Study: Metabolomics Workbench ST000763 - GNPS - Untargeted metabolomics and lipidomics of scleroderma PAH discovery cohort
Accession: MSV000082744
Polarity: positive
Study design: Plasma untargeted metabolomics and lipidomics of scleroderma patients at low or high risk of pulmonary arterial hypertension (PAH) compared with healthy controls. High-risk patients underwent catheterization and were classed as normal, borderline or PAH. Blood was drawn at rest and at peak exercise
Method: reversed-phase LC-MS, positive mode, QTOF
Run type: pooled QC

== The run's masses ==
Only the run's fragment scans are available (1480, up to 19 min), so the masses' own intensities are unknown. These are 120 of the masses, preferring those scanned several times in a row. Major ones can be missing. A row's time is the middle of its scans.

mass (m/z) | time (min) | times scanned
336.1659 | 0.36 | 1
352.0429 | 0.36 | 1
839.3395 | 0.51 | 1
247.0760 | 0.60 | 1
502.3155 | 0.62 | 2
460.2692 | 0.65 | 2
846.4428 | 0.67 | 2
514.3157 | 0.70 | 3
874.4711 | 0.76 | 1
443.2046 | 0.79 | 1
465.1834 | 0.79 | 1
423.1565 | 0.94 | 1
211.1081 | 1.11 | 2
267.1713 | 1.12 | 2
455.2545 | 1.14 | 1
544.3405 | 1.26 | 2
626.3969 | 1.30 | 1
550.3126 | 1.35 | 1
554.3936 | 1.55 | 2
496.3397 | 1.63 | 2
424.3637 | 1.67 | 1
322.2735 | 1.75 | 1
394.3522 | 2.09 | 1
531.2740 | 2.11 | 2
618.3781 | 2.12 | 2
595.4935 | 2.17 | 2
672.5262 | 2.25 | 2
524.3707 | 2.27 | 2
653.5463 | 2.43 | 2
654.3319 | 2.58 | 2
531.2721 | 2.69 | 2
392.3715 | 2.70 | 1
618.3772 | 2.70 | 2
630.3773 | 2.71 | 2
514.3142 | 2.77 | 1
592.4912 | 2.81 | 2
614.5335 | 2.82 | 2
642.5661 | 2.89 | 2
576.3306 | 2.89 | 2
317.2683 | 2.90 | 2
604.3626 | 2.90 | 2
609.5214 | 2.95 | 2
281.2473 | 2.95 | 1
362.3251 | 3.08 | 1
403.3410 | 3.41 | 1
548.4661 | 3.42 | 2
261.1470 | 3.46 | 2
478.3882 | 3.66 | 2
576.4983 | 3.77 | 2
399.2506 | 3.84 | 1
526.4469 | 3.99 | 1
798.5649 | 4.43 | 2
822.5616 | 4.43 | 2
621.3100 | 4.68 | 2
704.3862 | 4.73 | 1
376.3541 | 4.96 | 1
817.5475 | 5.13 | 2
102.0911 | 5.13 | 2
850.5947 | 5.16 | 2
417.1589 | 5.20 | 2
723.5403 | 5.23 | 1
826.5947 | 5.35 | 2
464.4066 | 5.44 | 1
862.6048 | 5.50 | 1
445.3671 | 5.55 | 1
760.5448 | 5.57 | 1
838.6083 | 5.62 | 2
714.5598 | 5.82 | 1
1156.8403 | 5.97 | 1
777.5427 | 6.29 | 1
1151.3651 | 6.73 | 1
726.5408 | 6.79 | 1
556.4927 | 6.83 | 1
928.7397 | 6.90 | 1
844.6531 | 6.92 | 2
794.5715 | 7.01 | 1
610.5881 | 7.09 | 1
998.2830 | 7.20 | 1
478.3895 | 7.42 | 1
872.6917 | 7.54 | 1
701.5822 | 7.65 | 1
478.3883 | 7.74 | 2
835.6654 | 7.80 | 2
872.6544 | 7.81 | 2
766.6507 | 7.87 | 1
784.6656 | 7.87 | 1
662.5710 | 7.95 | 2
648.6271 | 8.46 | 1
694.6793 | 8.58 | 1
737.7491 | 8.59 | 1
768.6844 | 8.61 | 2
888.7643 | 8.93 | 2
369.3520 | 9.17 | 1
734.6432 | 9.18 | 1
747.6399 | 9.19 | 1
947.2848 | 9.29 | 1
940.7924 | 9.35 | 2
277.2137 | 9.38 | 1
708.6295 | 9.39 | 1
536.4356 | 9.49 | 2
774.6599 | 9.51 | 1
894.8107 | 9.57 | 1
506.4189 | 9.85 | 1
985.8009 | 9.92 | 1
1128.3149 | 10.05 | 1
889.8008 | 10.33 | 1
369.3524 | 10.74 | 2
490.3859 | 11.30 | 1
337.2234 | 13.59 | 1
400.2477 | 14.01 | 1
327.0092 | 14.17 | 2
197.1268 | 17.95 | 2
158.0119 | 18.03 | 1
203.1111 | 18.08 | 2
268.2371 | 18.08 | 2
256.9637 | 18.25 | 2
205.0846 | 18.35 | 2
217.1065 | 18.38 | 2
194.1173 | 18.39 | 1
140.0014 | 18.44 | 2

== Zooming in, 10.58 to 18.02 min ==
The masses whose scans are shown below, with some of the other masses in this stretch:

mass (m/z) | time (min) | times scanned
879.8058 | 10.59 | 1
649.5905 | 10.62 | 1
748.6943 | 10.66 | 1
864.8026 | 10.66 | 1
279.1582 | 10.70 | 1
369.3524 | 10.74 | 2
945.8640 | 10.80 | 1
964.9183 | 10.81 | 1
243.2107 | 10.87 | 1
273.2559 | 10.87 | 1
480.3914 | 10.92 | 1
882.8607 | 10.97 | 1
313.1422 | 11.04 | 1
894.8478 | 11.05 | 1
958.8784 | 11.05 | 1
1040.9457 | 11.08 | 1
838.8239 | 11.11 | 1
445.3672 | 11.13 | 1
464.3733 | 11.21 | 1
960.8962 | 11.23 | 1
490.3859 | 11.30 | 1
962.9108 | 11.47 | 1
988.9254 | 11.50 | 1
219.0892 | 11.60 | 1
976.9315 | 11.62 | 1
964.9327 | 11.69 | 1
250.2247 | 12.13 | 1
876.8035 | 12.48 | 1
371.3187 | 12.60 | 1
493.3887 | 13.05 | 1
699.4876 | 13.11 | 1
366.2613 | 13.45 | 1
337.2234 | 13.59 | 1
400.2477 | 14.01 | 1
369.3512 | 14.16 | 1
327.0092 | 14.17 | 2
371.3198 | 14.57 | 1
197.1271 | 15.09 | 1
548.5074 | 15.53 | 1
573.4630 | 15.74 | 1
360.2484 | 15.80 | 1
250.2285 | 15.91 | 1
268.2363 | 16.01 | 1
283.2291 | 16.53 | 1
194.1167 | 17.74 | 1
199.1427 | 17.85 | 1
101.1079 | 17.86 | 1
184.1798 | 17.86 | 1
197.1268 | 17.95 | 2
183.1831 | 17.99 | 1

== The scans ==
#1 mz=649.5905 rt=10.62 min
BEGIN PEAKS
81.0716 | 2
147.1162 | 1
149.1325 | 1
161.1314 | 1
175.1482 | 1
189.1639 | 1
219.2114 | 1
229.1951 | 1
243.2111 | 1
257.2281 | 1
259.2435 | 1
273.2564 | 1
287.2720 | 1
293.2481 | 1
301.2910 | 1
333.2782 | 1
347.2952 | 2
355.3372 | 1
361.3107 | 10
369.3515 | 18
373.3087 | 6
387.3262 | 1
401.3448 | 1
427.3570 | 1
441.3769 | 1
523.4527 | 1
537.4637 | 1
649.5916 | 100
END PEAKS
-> A weak lead: CE 18:2, C45H76O2, [M+H]+. Confidence 0.56.

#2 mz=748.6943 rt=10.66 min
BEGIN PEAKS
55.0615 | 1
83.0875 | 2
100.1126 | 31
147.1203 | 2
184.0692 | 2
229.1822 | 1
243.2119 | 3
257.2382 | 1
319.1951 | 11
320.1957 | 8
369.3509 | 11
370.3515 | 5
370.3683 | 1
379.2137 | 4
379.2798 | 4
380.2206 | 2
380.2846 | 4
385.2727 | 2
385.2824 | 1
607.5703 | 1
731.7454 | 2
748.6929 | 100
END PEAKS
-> Assigned product ions: 370.3683 C23H48NO2+, 369.3509 C27H45+, 243.2119 C18H27+. Best ion formula, uncertain: C51H90NO2+. Confidence 0.43.

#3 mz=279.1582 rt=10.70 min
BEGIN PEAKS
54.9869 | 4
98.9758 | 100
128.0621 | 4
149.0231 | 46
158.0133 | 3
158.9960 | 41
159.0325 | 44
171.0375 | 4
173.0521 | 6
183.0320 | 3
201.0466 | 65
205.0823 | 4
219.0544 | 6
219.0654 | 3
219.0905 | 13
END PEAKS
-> Reads as calcium adduct ion (CaC10H27N2O4+). Confidence 0.73.

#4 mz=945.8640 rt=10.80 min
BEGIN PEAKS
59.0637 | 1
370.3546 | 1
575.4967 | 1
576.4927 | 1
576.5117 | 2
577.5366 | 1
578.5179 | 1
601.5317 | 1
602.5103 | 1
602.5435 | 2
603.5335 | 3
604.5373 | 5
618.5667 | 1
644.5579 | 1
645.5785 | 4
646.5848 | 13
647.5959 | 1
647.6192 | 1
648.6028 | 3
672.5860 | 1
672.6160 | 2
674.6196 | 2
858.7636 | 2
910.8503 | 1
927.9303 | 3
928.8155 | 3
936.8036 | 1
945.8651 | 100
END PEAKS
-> Best ion formula, uncertain: C59H113N2O6+. This ion alone may not settle the call. Confidence 0.78.

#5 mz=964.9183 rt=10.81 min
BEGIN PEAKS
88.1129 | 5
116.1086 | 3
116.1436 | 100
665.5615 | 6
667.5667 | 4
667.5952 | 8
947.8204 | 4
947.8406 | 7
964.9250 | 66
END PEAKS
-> Fragments with one fitting formula: 116.1436 C7H18N+, 88.1129 C5H14N+. Formula: undetermined. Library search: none.

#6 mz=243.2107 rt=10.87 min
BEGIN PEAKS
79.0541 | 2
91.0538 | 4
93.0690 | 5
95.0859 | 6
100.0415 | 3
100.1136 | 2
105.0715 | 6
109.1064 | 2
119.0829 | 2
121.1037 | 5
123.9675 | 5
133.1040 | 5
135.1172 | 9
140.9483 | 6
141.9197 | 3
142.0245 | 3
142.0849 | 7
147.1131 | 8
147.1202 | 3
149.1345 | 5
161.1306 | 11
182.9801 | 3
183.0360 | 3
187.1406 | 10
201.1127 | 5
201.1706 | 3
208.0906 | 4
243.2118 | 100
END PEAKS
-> Composition C18H27+; not identified further. A better scan would help confirm this.

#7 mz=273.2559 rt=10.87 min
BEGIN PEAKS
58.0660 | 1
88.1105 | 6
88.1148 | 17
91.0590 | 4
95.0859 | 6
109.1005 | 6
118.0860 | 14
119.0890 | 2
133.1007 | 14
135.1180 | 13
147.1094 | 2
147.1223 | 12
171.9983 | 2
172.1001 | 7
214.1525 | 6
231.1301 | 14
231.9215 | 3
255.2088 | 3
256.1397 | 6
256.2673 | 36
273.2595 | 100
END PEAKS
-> Best ion formula, uncertain: C20H33+. A better scan would help confirm this.

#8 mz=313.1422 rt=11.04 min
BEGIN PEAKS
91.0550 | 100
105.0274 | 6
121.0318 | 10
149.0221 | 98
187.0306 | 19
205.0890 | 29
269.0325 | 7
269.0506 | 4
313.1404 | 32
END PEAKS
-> Composition C19H21O4+; not identified further. A better scan would help confirm this.

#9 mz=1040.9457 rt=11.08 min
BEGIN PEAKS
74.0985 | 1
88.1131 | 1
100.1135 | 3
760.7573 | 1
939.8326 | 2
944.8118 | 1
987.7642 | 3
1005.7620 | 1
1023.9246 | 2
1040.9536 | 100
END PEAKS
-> Mass differences fit NH3 to 1023.9246. Fragments with one fitting formula: 88.1131 C5H14N+. Formula: undetermined. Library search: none.

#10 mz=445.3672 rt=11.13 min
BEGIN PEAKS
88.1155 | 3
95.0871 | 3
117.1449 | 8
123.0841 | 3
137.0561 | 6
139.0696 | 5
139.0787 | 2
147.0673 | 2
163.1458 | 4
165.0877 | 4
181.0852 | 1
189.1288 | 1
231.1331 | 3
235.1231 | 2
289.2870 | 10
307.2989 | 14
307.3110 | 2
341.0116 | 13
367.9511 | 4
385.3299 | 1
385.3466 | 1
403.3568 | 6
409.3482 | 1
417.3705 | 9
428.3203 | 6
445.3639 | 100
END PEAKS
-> Mass differences fit 2 H2O to 409.3482, C2H2O to 403.3568. Formula: undetermined. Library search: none.

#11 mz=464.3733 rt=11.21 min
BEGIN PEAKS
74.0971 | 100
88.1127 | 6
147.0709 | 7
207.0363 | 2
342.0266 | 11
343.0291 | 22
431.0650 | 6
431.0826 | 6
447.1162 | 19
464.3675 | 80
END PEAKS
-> Fragments with one fitting formula: 88.1127 C5H14N+, 74.0971 C4H12N+. Ranked ion formulas (unconfirmed): C28H50NO4+, score 0.33. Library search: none.

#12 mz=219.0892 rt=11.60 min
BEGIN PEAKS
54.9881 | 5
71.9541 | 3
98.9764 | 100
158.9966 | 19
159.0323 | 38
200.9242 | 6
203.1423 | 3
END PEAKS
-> Reads as metal adduct ion. Confidence 0.71.

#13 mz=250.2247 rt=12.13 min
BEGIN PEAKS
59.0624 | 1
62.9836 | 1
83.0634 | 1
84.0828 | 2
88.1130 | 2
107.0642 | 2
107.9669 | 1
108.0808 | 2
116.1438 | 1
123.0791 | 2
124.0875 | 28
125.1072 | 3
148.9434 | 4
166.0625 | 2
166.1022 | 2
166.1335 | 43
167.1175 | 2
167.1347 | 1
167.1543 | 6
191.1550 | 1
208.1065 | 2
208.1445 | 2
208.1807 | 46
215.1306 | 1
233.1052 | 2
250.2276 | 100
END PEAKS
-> Fragments: 208.1807 C12H22N3+, 166.1335 C9H16N3+, 124.0875 C6H10N3+. Likely formula C15H27N3 ([M+H]+, ion C15H28N3+). Confidence 0.73.

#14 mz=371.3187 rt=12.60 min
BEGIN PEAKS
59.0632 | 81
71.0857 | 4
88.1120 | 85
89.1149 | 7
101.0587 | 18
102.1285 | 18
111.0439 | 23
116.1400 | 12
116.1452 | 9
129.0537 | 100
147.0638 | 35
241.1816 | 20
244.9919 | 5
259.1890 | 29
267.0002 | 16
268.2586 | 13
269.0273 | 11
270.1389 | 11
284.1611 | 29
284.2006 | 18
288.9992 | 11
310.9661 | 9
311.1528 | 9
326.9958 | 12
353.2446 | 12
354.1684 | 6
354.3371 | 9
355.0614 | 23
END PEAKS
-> Fragments with one fitting formula: 102.1285 C6H16N+, 88.1120 C5H14N+. Formula: undetermined. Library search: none.

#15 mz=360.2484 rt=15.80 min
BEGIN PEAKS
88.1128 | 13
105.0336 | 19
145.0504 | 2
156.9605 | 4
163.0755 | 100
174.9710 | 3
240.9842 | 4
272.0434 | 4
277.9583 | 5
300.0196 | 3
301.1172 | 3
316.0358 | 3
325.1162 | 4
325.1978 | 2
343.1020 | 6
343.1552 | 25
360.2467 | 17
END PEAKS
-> Fragments with one fitting formula: 88.1128 C5H14N+. Ranked ion formulas (unconfirmed): C17H34N3O5+, score 0.11. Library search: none.

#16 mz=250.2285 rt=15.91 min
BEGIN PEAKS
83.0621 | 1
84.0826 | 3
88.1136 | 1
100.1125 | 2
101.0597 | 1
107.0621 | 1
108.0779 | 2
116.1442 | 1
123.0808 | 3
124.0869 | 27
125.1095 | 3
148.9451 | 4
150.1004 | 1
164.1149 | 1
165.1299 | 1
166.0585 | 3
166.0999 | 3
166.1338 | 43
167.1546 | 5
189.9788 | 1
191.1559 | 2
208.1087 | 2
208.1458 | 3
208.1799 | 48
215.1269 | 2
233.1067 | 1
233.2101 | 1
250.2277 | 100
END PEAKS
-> Fragments with one fitting formula: 167.1546 C10H19N2+, 166.1338 C9H16N3+, 124.0869 C6H10N3+. Formula: undetermined. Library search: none.

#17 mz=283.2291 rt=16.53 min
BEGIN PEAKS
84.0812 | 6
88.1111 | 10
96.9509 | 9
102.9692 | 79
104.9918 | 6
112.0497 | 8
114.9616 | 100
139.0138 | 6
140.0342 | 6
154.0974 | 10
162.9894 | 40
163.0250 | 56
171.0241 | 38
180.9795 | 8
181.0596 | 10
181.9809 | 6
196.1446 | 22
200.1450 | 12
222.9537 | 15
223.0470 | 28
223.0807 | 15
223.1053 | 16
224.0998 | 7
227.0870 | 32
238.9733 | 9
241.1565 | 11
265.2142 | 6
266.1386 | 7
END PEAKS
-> Formula: undetermined. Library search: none.

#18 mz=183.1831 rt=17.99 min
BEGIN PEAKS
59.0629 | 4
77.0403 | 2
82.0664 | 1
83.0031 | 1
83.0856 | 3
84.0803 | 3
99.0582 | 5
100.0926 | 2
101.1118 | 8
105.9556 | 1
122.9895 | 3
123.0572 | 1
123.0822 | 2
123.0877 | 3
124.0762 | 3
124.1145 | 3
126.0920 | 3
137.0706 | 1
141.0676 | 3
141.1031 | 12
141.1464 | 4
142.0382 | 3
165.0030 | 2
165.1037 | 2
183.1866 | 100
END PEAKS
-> Formula: undetermined. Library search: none.

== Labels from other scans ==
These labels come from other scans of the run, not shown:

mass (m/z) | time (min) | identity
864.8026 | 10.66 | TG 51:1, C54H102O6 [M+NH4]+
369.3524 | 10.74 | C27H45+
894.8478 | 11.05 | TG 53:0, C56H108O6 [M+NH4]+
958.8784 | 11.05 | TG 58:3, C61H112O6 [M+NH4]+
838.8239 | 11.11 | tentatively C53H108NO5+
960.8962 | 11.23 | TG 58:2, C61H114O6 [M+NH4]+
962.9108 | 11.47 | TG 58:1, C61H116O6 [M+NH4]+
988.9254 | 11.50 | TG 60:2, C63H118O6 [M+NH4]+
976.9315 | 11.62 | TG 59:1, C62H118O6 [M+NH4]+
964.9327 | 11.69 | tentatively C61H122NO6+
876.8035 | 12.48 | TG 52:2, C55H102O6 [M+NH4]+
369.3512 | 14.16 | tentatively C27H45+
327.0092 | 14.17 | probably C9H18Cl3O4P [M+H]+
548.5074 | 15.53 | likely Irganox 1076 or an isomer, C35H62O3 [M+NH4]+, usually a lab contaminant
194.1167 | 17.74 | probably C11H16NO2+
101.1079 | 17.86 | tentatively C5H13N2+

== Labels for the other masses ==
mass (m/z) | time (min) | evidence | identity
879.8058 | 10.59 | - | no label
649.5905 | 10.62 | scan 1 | tentatively CE 18:2, C45H76O2 [M+H]+
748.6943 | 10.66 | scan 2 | tentatively C51H90NO2+
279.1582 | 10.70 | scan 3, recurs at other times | probably a calcium adduct ion (perhaps background, or a peak's tail)
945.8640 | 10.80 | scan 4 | tentatively C59H113N2O6+
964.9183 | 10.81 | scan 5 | no label
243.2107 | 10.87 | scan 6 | probably C18H27+
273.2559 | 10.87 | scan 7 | tentatively C20H33+
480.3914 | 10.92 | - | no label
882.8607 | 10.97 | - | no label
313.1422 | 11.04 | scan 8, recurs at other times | probably C19H21O4+ (perhaps background, or a peak's tail)
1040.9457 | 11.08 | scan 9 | no label
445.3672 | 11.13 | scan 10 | no label
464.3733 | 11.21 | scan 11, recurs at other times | no label (perhaps background, or a peak's tail)
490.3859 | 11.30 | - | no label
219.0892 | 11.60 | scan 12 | probably a metal adduct ion
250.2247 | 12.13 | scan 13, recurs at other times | probably C15H27N3 [M+H]+ (perhaps background, or a peak's tail)
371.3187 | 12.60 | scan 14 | no label
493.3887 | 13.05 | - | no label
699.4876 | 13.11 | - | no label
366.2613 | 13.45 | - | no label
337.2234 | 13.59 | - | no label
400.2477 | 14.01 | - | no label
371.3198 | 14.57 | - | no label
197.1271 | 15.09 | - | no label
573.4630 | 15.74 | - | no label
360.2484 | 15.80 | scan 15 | no label
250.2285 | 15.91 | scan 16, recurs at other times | no label (perhaps background, or a peak's tail)
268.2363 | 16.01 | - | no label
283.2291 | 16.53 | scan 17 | no label
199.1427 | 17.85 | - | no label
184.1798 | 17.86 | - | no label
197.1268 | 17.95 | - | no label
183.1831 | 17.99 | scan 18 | no label